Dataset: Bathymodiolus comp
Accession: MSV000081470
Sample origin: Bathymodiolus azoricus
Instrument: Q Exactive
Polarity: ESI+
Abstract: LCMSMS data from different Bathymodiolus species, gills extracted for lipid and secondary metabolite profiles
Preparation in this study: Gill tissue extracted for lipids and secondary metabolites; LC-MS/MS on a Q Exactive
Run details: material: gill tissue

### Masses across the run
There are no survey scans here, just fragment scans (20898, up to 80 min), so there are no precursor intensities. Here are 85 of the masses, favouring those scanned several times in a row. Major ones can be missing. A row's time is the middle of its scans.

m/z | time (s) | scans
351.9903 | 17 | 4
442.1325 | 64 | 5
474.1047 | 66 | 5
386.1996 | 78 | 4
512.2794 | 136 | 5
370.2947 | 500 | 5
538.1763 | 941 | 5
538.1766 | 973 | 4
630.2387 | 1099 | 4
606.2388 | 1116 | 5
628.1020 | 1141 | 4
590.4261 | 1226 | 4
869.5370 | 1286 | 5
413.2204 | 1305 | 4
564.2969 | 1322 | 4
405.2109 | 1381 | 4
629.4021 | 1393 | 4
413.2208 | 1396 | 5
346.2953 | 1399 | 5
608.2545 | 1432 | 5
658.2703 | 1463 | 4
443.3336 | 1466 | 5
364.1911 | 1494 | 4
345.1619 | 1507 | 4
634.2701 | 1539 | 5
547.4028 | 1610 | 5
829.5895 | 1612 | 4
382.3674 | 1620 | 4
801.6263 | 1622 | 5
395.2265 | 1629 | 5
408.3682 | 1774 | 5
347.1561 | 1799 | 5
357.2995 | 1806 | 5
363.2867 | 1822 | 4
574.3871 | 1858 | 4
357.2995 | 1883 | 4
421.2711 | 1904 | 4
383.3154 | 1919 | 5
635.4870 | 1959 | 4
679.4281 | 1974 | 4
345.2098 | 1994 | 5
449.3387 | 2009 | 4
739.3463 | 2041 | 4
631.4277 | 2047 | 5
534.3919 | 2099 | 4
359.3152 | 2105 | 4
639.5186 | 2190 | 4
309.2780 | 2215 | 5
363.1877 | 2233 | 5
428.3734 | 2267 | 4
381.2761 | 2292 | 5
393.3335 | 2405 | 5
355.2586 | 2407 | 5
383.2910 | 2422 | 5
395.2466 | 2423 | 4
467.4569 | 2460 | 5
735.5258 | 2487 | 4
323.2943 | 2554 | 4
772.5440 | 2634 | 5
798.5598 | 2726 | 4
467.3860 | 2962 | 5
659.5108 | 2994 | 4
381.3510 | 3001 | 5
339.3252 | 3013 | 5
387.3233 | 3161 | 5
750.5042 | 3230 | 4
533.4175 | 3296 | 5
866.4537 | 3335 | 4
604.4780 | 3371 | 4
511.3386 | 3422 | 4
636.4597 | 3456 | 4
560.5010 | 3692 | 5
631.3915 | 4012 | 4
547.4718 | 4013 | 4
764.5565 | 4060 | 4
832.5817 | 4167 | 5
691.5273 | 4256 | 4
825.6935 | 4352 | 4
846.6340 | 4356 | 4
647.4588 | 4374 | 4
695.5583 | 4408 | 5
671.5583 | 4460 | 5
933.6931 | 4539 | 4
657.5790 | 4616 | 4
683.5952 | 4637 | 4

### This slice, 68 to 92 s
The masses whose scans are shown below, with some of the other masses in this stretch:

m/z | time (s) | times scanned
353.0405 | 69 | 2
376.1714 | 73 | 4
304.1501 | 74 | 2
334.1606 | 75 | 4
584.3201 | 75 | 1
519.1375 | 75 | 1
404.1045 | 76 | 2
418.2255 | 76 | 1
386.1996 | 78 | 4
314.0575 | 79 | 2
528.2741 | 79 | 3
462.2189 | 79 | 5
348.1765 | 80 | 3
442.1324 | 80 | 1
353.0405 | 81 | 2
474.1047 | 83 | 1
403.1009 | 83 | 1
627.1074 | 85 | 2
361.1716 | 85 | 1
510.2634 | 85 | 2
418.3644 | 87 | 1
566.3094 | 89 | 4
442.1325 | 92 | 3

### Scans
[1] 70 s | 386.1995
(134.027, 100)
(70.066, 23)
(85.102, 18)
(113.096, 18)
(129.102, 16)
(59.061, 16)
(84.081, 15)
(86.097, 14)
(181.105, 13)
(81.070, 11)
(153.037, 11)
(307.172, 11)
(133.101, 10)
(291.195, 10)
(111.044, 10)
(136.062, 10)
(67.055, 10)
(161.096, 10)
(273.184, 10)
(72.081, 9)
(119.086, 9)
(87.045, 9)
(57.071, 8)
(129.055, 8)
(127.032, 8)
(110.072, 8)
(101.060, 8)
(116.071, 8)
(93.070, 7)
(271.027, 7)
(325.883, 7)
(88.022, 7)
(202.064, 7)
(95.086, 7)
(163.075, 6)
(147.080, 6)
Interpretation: Ranked ion formulas (unconfirmed): C19H32NO5S+, score 0.59. Under C19H32NO5S+: peaks explained: 307.172 C18H27O2S+, 291.195 C18H27O3+, 181.105 C11H17S+, 163.075 C10H11O2+, 161.096 C11H13O+, 153.037 C8H9OS+, 147.080 C10H11O+, 134.027 C4H8NO2S+, 133.101 C10H13+, 129.055 C6H9O3+, 119.086 C9H11+, 116.071 C5H10NO2+, 113.096 C7H13O+, 111.044 C6H7O2+, 101.060 C5H9O2+, 95.086 C7H11+, 93.070 C7H9+, 88.022 C3H6NS+, 87.045 C4H7O2+, 86.097 C5H12N+, 85.102 C6H13+, 84.081 C5H10N+, 81.070 C6H9+, 72.081 C4H10N+, 70.066 C4H8N+, 67.055 C5H7+, 57.071 C4H9+. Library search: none.

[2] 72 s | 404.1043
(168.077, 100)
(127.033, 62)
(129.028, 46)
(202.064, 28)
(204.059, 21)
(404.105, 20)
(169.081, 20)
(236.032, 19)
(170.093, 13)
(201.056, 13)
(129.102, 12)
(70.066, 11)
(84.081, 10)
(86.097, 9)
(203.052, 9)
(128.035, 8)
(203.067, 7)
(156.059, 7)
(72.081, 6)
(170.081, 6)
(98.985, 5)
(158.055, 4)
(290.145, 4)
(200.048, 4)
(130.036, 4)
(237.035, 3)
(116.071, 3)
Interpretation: Low-mass fragments fit 170.093 C7H12N3O2+, 168.077 C7H10N3O2+, 129.102 C6H13N2O+, 86.097 C5H12N+, 84.081 C5H10N+, 72.081 C4H10N+, 70.066 C4H8N+. No confident formula. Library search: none.

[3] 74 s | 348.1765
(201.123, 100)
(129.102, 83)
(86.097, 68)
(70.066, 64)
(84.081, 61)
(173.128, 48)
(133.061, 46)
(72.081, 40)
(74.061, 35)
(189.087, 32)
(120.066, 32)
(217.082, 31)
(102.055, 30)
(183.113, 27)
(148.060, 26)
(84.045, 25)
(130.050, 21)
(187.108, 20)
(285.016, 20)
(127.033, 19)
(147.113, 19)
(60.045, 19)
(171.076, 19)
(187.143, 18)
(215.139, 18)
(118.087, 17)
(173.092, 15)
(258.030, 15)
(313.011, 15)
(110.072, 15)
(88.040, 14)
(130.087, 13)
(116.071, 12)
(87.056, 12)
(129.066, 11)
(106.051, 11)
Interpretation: Ion C14H26N3O7+, likely [M+H]+ of C14H25N3O7; structure open. Estimated probability 1.00. Class: Polypeptides.
Annotated peaks: 60.045 = C2H6NO+; 70.066 = C4H8N+; 72.081 = C4H10N+; 74.061 = C3H8NO+; 84.045 = C4H6NO+; 84.081 = C5H10N+; 86.097 = C5H12N+; 87.056 = C3H7N2O+; 88.040 = C3H6NO2+; 102.055 = C4H8NO2+; 106.051 = C3H8NO3+; 110.072 = C5H8N3+; 116.071 = C5H10NO2+; 118.087 = C5H12NO2+; 120.066 = C4H10NO3+; 129.066 = C5H9N2O2+; 129.102 = C6H13N2O+; 130.050 = C5H8NO3+; 130.087 = C6H12NO2+; 133.061 = C4H9N2O3+; 147.113 = C6H15N2O2+; 148.060 = C5H10NO4+; 171.076 = C7H11N2O3+; 173.092 = C7H13N2O3+; 173.128 = C8H17N2O2+; 183.113 = C9H15N2O2+; 187.108 = C8H15N2O3+; 189.087 = C7H13N2O4+; 201.123 = C9H17N2O3+; 215.139 = C10H19N2O3+; 217.082 = C8H13N2O5+

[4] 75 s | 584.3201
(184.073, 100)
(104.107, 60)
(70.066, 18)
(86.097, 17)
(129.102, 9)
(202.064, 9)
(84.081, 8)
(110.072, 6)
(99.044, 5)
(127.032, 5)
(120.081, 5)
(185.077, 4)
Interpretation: Ion formula probably C26H51NO11P+. Another ion of the same compound would help confirm this. Estimated probability 0.63.
Annotated peaks: 70.066 = C4H8N+; 84.081 = C5H10N+; 86.097 = C5H12N+; 99.044 = C5H7O2+; 104.107 = C5H14NO+; 120.081 = C8H10N+; 184.073 = C5H15NO4P+

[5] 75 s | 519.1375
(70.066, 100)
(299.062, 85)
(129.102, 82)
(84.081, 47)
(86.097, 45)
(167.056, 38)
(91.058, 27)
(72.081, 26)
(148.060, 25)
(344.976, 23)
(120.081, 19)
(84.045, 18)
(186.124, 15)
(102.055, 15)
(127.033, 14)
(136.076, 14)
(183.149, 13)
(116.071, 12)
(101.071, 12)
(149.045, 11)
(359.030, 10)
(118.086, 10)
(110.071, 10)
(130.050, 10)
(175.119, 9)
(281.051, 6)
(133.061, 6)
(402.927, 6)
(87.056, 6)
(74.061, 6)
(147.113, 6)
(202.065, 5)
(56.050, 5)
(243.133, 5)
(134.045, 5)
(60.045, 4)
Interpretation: Reads as metal adduct ion. Estimated probability 0.91.

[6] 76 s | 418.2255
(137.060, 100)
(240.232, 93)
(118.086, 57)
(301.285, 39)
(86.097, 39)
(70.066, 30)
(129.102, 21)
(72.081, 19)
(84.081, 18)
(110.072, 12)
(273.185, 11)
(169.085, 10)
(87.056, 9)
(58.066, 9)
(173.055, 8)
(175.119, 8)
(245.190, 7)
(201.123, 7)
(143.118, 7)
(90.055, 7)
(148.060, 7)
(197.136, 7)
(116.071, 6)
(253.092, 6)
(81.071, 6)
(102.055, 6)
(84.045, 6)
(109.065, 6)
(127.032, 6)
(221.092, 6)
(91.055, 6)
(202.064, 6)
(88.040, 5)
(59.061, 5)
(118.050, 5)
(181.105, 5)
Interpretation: Low-mass fragments fit 118.086 C5H12NO2+, 118.050 C4H8NO3+, 116.071 C5H10NO2+, 110.072 C5H8N3+, 109.065 C7H9O+, 102.055 C4H8NO2+, 91.055 C7H7+, 90.055 C3H8NO2+, 88.040 C3H6NO2+, 87.056 C3H7N2O+, 86.097 C5H12N+, 84.081 C5H10N+, 84.045 C4H6NO+, 81.071 C6H9+, 72.081 C4H10N+, 70.066 C4H8N+, 59.061 C2H7N2+, 58.066 C3H8N+. Often a marker: 86.097 (leucine or isoleucine immonium), 84.081 (lysine or pipecolate immonium), 70.066 (proline immonium); isomers are possible. Ranked ion formulas (unconfirmed): C23H33ClN3O2+, score 0.10. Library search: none.

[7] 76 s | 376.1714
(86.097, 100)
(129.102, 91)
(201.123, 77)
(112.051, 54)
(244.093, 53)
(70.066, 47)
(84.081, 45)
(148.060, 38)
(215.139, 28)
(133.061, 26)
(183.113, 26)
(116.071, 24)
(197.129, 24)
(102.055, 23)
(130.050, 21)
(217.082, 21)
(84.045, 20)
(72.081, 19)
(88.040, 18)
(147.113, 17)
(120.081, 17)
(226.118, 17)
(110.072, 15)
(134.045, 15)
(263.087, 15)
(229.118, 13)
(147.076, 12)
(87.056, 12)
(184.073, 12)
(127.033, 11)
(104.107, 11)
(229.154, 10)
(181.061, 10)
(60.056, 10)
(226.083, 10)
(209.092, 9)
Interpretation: Ion C15H26N3O8+, likely [M+H]+ of C15H25N3O8; structure open. Estimated probability 0.98.
Annotated peaks: 70.066 = C4H8N+; 72.081 = C4H10N+; 84.045 = C4H6NO+; 84.081 = C5H10N+; 86.097 = C5H12N+; 87.056 = C3H7N2O+; 88.040 = C3H6NO2+; 102.055 = C4H8NO2+; 104.107 = C5H14NO+; 110.072 = C5H8N3+; 112.051 = C4H6N3O+; 116.071 = C5H10NO2+; 120.081 = C8H10N+; 129.102 = C6H13N2O+; 130.050 = C5H8NO3+; 133.061 = C4H9N2O3+; 134.045 = C4H8NO4+; 147.076 = C5H11N2O3+; 147.113 = C6H15N2O2+; 148.060 = C5H10NO4+; 181.061 = C8H9N2O3+; 183.113 = C9H15N2O2+; 197.129 = C10H17N2O2+; 201.123 = C9H17N2O3+; 209.092 = C10H13N2O3+; 215.139 = C10H19N2O3+; 217.082 = C8H13N2O5+; 226.083 = C9H12N3O4+; 226.118 = C10H16N3O3+; 229.118 = C10H17N2O4+; 244.093 = C9H14N3O5+

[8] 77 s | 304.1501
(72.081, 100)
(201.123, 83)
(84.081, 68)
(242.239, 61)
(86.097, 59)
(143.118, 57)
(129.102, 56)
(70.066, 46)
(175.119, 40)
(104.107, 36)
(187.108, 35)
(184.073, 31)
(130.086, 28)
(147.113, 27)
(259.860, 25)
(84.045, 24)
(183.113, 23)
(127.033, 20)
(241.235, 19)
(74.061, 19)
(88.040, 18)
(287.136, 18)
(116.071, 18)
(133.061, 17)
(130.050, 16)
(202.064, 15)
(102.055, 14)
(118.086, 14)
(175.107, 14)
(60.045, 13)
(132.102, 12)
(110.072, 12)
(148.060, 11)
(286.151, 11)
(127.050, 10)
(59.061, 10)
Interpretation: Neutral losses: C5H7NO3 to 175.107. Low-mass fragments fit 147.113 C6H15N2O2+, 130.086 C6H12NO2+, 130.050 C5H8NO3+, 129.102 C6H13N2O+, 127.050 C5H7N2O2+, 118.086 C5H12NO2+, 116.071 C5H10NO2+, 110.072 C5H8N3+, 104.107 C5H14NO+, 102.055 C4H8NO2+, 88.040 C3H6NO2+, 86.097 C5H12N+, 84.081 C5H10N+, 84.045 C4H6NO+, 74.061 C3H8NO+, 72.081 C4H10N+, 70.066 C4H8N+, 60.045 C2H6NO+, 59.061 C2H7N2+. Often a marker: 104.107 (choline), 84.081 (lysine or pipecolate immonium), 84.045 (glutamate or glutamine fragment); isomers are possible. Ranked ion formulas (unconfirmed): C12H22N3O6+, score 0.44. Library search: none.

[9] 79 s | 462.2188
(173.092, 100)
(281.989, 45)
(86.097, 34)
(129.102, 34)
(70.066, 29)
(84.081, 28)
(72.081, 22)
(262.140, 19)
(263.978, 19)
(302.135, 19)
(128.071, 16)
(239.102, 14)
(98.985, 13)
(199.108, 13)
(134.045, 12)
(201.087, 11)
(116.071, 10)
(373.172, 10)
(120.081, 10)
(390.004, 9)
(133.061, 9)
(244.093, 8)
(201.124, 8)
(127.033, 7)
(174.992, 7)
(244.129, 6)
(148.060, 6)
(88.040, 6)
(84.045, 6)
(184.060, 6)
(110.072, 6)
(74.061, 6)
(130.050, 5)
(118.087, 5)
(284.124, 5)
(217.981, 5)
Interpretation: Ion C18H32N5O9+, likely [M+H]+ of C18H31N5O9; structure open. Estimated probability 0.95.
Annotated peaks: 70.066 = C4H8N+; 72.081 = C4H10N+; 74.061 = C3H8NO+; 84.045 = C4H6NO+; 84.081 = C5H10N+; 86.097 = C5H12N+; 88.040 = C3H6NO2+; 110.072 = C5H8N3+; 116.071 = C5H10NO2+; 118.087 = C5H12NO2+; 120.081 = C8H10N+; 128.071 = C6H10NO2+; 129.102 = C6H13N2O+; 130.050 = C5H8NO3+; 133.061 = C4H9N2O3+; 134.045 = C4H8NO4+; 148.060 = C5H10NO4+; 173.092 = C7H13N2O3+; 199.108 = C9H15N2O3+; 201.087 = C8H13N2O4+; 201.124 = C9H17N2O3+; 239.102 = C11H15N2O4+; 244.093 = C9H14N3O5+; 244.129 = C10H18N3O4+; 262.140 = C10H20N3O5+; 284.124 = C12H18N3O5+; 302.135 = C12H20N3O6+; 373.172 = C15H25N4O7+ (loss of C3H7NO2)

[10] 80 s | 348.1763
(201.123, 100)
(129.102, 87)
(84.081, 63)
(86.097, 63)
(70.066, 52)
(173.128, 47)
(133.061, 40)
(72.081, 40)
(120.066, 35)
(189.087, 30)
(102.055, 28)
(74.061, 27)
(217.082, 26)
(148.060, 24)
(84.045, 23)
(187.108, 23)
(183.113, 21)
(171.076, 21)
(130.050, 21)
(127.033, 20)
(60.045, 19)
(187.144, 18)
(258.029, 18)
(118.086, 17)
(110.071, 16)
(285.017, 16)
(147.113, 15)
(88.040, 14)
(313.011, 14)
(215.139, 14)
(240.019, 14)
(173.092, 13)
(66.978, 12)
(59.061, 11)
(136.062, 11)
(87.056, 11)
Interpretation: Ion C14H26N3O7+, likely [M+H]+ of C14H25N3O7; structure open. Estimated probability 1.00. Class: Polypeptides.
Annotated peaks: 59.061 = C2H7N2+; 60.045 = C2H6NO+; 70.066 = C4H8N+; 72.081 = C4H10N+; 74.061 = C3H8NO+; 84.045 = C4H6NO+; 84.081 = C5H10N+; 86.097 = C5H12N+; 87.056 = C3H7N2O+; 88.040 = C3H6NO2+; 102.055 = C4H8NO2+; 110.071 = C5H8N3+; 118.086 = C5H12NO2+; 120.066 = C4H10NO3+; 129.102 = C6H13N2O+; 130.050 = C5H8NO3+; 133.061 = C4H9N2O3+; 136.062 = C4H10NO4+; 147.113 = C6H15N2O2+; 148.060 = C5H10NO4+; 171.076 = C7H11N2O3+; 173.092 = C7H13N2O3+; 173.128 = C8H17N2O2+; 183.113 = C9H15N2O2+; 187.108 = C8H15N2O3+; 187.144 = C9H19N2O2+; 189.087 = C7H13N2O4+; 201.123 = C9H17N2O3+; 215.139 = C10H19N2O3+; 217.082 = C8H13N2O5+

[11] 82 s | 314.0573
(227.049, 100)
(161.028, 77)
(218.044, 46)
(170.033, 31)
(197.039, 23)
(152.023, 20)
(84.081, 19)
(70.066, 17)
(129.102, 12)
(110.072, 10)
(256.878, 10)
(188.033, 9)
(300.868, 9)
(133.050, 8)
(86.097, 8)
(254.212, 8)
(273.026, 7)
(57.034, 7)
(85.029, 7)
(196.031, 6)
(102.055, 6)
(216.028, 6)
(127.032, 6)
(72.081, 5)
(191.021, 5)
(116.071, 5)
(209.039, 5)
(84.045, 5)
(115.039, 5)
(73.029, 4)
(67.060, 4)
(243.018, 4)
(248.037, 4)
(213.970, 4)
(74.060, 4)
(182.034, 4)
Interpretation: Low-mass fragments fit 110.072 C5H8N3+, 102.055 C4H8NO2+, 86.097 C5H12N+, 85.029 C4H5O2+, 84.081 C5H10N+, 72.081 C4H10N+, 70.066 C4H8N+, 57.034 C3H5O+. Often a marker: 84.081 (lysine or pipecolate immonium), 70.066 (proline immonium); isomers are possible. No confident formula. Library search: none.

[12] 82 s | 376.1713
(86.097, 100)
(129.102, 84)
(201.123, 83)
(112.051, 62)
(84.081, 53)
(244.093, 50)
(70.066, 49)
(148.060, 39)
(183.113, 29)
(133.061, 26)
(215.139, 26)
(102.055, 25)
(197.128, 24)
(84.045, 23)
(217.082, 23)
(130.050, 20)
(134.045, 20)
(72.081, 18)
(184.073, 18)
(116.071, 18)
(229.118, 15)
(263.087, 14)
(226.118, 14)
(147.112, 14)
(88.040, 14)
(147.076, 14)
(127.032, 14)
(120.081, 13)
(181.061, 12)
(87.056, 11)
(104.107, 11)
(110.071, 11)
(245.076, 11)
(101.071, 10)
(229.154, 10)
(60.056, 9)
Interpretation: Ion C15H26N3O8+, likely [M+H]+ of C15H25N3O8; structure open. Estimated probability 0.98.
Annotated peaks: 70.066 = C4H8N+; 72.081 = C4H10N+; 84.045 = C4H6NO+; 84.081 = C5H10N+; 86.097 = C5H12N+; 87.056 = C3H7N2O+; 88.040 = C3H6NO2+; 101.071 = C4H9N2O+; 102.055 = C4H8NO2+; 104.107 = C5H14NO+; 110.071 = C5H8N3+; 112.051 = C4H6N3O+; 116.071 = C5H10NO2+; 120.081 = C8H10N+; 129.102 = C6H13N2O+; 130.050 = C5H8NO3+; 133.061 = C4H9N2O3+; 134.045 = C4H8NO4+; 147.076 = C5H11N2O3+; 147.112 = C6H15N2O2+; 148.060 = C5H10NO4+; 181.061 = C8H9N2O3+; 183.113 = C9H15N2O2+; 197.128 = C10H17N2O2+; 201.123 = C9H17N2O3+; 215.139 = C10H19N2O3+; 217.082 = C8H13N2O5+; 229.118 = C10H17N2O4+; 244.093 = C9H14N3O5+; 263.087 = C9H15N2O7+

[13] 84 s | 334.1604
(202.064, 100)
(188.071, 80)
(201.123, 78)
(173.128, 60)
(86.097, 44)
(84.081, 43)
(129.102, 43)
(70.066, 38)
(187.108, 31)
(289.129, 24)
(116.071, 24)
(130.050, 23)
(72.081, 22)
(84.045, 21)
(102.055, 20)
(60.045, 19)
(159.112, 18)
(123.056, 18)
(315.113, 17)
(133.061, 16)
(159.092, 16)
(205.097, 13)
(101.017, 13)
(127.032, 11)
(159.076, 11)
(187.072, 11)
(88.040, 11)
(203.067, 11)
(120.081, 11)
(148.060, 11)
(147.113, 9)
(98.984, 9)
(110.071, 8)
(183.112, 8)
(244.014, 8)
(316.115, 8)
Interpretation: Ion C13H24N3O7+, likely [M+H]+ of C13H23N3O7; structure open. Estimated probability 0.99. Class: Polypeptides.
Annotated peaks: 60.045 = C2H6NO+; 70.066 = C4H8N+; 72.081 = C4H10N+; 84.045 = C4H6NO+; 84.081 = C5H10N+; 86.097 = C5H12N+; 88.040 = C3H6NO2+; 102.055 = C4H8NO2+; 110.071 = C5H8N3+; 116.071 = C5H10NO2+; 120.081 = C8H10N+; 123.056 = C6H7N2O+; 129.102 = C6H13N2O+; 130.050 = C5H8NO3+; 133.061 = C4H9N2O3+; 147.113 = C6H15N2O2+; 148.060 = C5H10NO4+; 159.076 = C6H11N2O3+; 159.092 = C10H11N2+; 159.112 = C7H15N2O2+; 173.128 = C8H17N2O2+; 187.072 = C7H11N2O4+; 187.108 = C8H15N2O3+; 188.071 = C11H10NO2+; 201.123 = C9H17N2O3+; 205.097 = C11H13N2O2+

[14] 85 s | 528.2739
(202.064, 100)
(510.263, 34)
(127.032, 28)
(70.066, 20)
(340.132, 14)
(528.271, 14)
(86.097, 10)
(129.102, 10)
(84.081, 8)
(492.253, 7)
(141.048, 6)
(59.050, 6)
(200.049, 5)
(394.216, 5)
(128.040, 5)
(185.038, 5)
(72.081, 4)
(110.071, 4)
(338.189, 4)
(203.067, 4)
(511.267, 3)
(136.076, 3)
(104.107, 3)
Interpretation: Ranked ion formulas (unconfirmed): C25H42N3O7S+, score 0.70. If right, neutral C25H41N3O7S, [M+H]+. Under C25H42N3O7S+: peaks explained: 510.263 C25H40N3O6S+, 492.253 C25H38N3O5S+, 394.216 C20H32N3O3S+, 338.189 C17H28N3O2S+, 202.064 C7H12N3O2S+, 141.048 C6H9N2S+, 129.102 C6H13N2O+, 127.032 C5H7N2S+, 110.071 C5H8N3+, 86.097 C5H12N+, 84.081 C5H10N+, 72.081 C4H10N+, 70.066 C4H8N+, 59.050 C3H7O+. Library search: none.

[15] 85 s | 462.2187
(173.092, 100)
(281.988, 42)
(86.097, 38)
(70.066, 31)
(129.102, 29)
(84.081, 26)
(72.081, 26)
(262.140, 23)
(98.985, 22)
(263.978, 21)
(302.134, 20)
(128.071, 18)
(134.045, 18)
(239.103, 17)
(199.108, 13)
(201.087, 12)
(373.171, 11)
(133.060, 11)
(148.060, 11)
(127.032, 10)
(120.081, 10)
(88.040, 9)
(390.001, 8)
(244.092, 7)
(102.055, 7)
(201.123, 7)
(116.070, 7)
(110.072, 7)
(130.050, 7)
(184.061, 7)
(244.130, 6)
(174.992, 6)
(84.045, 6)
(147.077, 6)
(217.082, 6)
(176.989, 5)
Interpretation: Ion C18H32N5O9+, likely [M+H]+ of C18H31N5O9; structure open. Estimated probability 0.95.
Annotated peaks: 70.066 = C4H8N+; 72.081 = C4H10N+; 84.045 = C4H6NO+; 84.081 = C5H10N+; 86.097 = C5H12N+; 88.040 = C3H6NO2+; 102.055 = C4H8NO2+; 110.072 = C5H8N3+; 116.070 = C5H10NO2+; 120.081 = C8H10N+; 128.071 = C6H10NO2+; 129.102 = C6H13N2O+; 130.050 = C5H8NO3+; 133.060 = C4H9N2O3+; 134.045 = C4H8NO4+; 147.077 = C5H11N2O3+; 148.060 = C5H10NO4+; 173.092 = C7H13N2O3+; 184.061 = C8H10NO4+; 199.108 = C9H15N2O3+; 201.087 = C8H13N2O4+; 217.082 = C8H13N2O5+; 239.103 = C11H15N2O4+; 244.130 = C10H18N3O4+; 262.140 = C10H20N3O5+; 302.134 = C12H20N3O6+; 373.171 = C15H25N4O7+ (loss of C3H7NO2)

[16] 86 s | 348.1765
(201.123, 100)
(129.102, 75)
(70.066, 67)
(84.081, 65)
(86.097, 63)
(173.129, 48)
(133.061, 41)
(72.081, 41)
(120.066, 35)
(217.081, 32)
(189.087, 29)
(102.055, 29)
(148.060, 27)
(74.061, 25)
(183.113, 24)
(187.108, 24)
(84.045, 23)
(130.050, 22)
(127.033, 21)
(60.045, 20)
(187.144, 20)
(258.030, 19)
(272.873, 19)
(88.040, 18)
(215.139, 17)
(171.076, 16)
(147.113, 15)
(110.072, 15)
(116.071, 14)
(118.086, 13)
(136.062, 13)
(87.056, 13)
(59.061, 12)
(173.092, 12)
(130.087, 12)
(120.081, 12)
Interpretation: Ion C14H26N3O7+, likely [M+H]+ of C14H25N3O7; structure open. Estimated probability 0.99. Class: Polypeptides.
Annotated peaks: 59.061 = C2H7N2+; 60.045 = C2H6NO+; 70.066 = C4H8N+; 72.081 = C4H10N+; 74.061 = C3H8NO+; 84.045 = C4H6NO+; 84.081 = C5H10N+; 86.097 = C5H12N+; 87.056 = C3H7N2O+; 88.040 = C3H6NO2+; 102.055 = C4H8NO2+; 110.072 = C5H8N3+; 116.071 = C5H10NO2+; 118.086 = C5H12NO2+; 120.066 = C4H10NO3+; 120.081 = C8H10N+; 129.102 = C6H13N2O+; 130.050 = C5H8NO3+; 130.087 = C6H12NO2+; 133.061 = C4H9N2O3+; 147.113 = C6H15N2O2+; 148.060 = C5H10NO4+; 171.076 = C7H11N2O3+; 173.092 = C7H13N2O3+; 173.129 = C8H17N2O2+; 183.113 = C9H15N2O2+; 187.108 = C8H15N2O3+; 187.144 = C9H19N2O2+; 189.087 = C7H13N2O4+; 201.123 = C9H17N2O3+; 215.139 = C10H19N2O3+

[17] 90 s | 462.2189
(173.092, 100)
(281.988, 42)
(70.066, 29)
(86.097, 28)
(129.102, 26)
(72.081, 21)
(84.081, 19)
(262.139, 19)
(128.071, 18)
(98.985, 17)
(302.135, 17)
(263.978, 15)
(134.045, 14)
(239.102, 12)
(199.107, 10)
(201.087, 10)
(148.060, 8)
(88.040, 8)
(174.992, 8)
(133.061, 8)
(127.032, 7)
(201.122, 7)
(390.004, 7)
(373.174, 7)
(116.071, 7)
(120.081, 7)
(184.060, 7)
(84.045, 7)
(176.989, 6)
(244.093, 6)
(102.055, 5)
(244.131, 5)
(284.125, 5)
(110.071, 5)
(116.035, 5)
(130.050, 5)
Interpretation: Ion C18H32N5O9+, likely [M+H]+ of C18H31N5O9; structure open. Estimated probability 0.94. Class: Carboxylic acids and derivatives.
Candidates for C18H31N5O9 [M+H]+, with the chance of each: Ala-gamma-Glu-meso-Dap-Ala, CC(N)C(=O)NC(CCC(=O)NC(CCCC(N)C(=O)O)C(=O)NC(C)C(=O)O)C(=O)O 0.49; none of these 0.51
Annotated peaks: 70.066 = C4H8N+; 72.081 = C4H10N+; 84.045 = C4H6NO+; 84.081 = C5H10N+; 86.097 = C5H12N+; 88.040 = C3H6NO2+; 102.055 = C4H8NO2+; 110.071 = C5H8N3+; 116.035 = C4H6NO3+; 116.071 = C5H10NO2+; 120.081 = C8H10N+; 128.071 = C6H10NO2+; 129.102 = C6H13N2O+; 130.050 = C5H8NO3+; 133.061 = C4H9N2O3+; 134.045 = C4H8NO4+; 148.060 = C5H10NO4+; 173.092 = C7H13N2O3+; 184.060 = C8H10NO4+; 199.107 = C9H15N2O3+; 201.087 = C8H13N2O4+; 239.102 = C9H13N5O3+•; 244.093 = C9H14N3O5+; 244.131 = C10H18N3O4+; 262.139 = C10H20N3O5+; 284.125 = C12H18N3O5+; 302.135 = C12H20N3O6+; 373.174 = C15H25N4O7+ (loss of C3H7NO2)

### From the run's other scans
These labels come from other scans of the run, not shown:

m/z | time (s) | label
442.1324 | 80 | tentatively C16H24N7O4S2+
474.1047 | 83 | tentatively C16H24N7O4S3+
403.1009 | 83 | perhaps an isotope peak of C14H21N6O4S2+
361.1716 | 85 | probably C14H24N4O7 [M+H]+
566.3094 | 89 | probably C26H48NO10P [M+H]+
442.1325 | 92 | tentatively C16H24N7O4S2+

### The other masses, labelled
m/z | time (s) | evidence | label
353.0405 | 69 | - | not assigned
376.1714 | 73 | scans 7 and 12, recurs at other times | probably C15H25N3O8 [M+H]+ (perhaps background, or a peak's tail)
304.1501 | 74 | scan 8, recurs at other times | not assigned (perhaps background, or a peak's tail)
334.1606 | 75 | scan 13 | probably C13H23N3O7 [M+H]+
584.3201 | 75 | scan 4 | tentatively C26H51NO11P+
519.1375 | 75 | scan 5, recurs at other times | probably a metal adduct ion (perhaps background, or a peak's tail)
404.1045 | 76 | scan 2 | not assigned
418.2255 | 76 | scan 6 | not assigned
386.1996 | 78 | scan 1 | not assigned
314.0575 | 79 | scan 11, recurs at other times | not assigned (perhaps background, or a peak's tail)
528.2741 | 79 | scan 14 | not assigned
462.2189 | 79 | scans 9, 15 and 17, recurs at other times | probably C18H31N5O9 [M+H]+ (perhaps background, or a peak's tail)
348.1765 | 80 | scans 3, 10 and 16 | probably C14H25N3O7 [M+H]+
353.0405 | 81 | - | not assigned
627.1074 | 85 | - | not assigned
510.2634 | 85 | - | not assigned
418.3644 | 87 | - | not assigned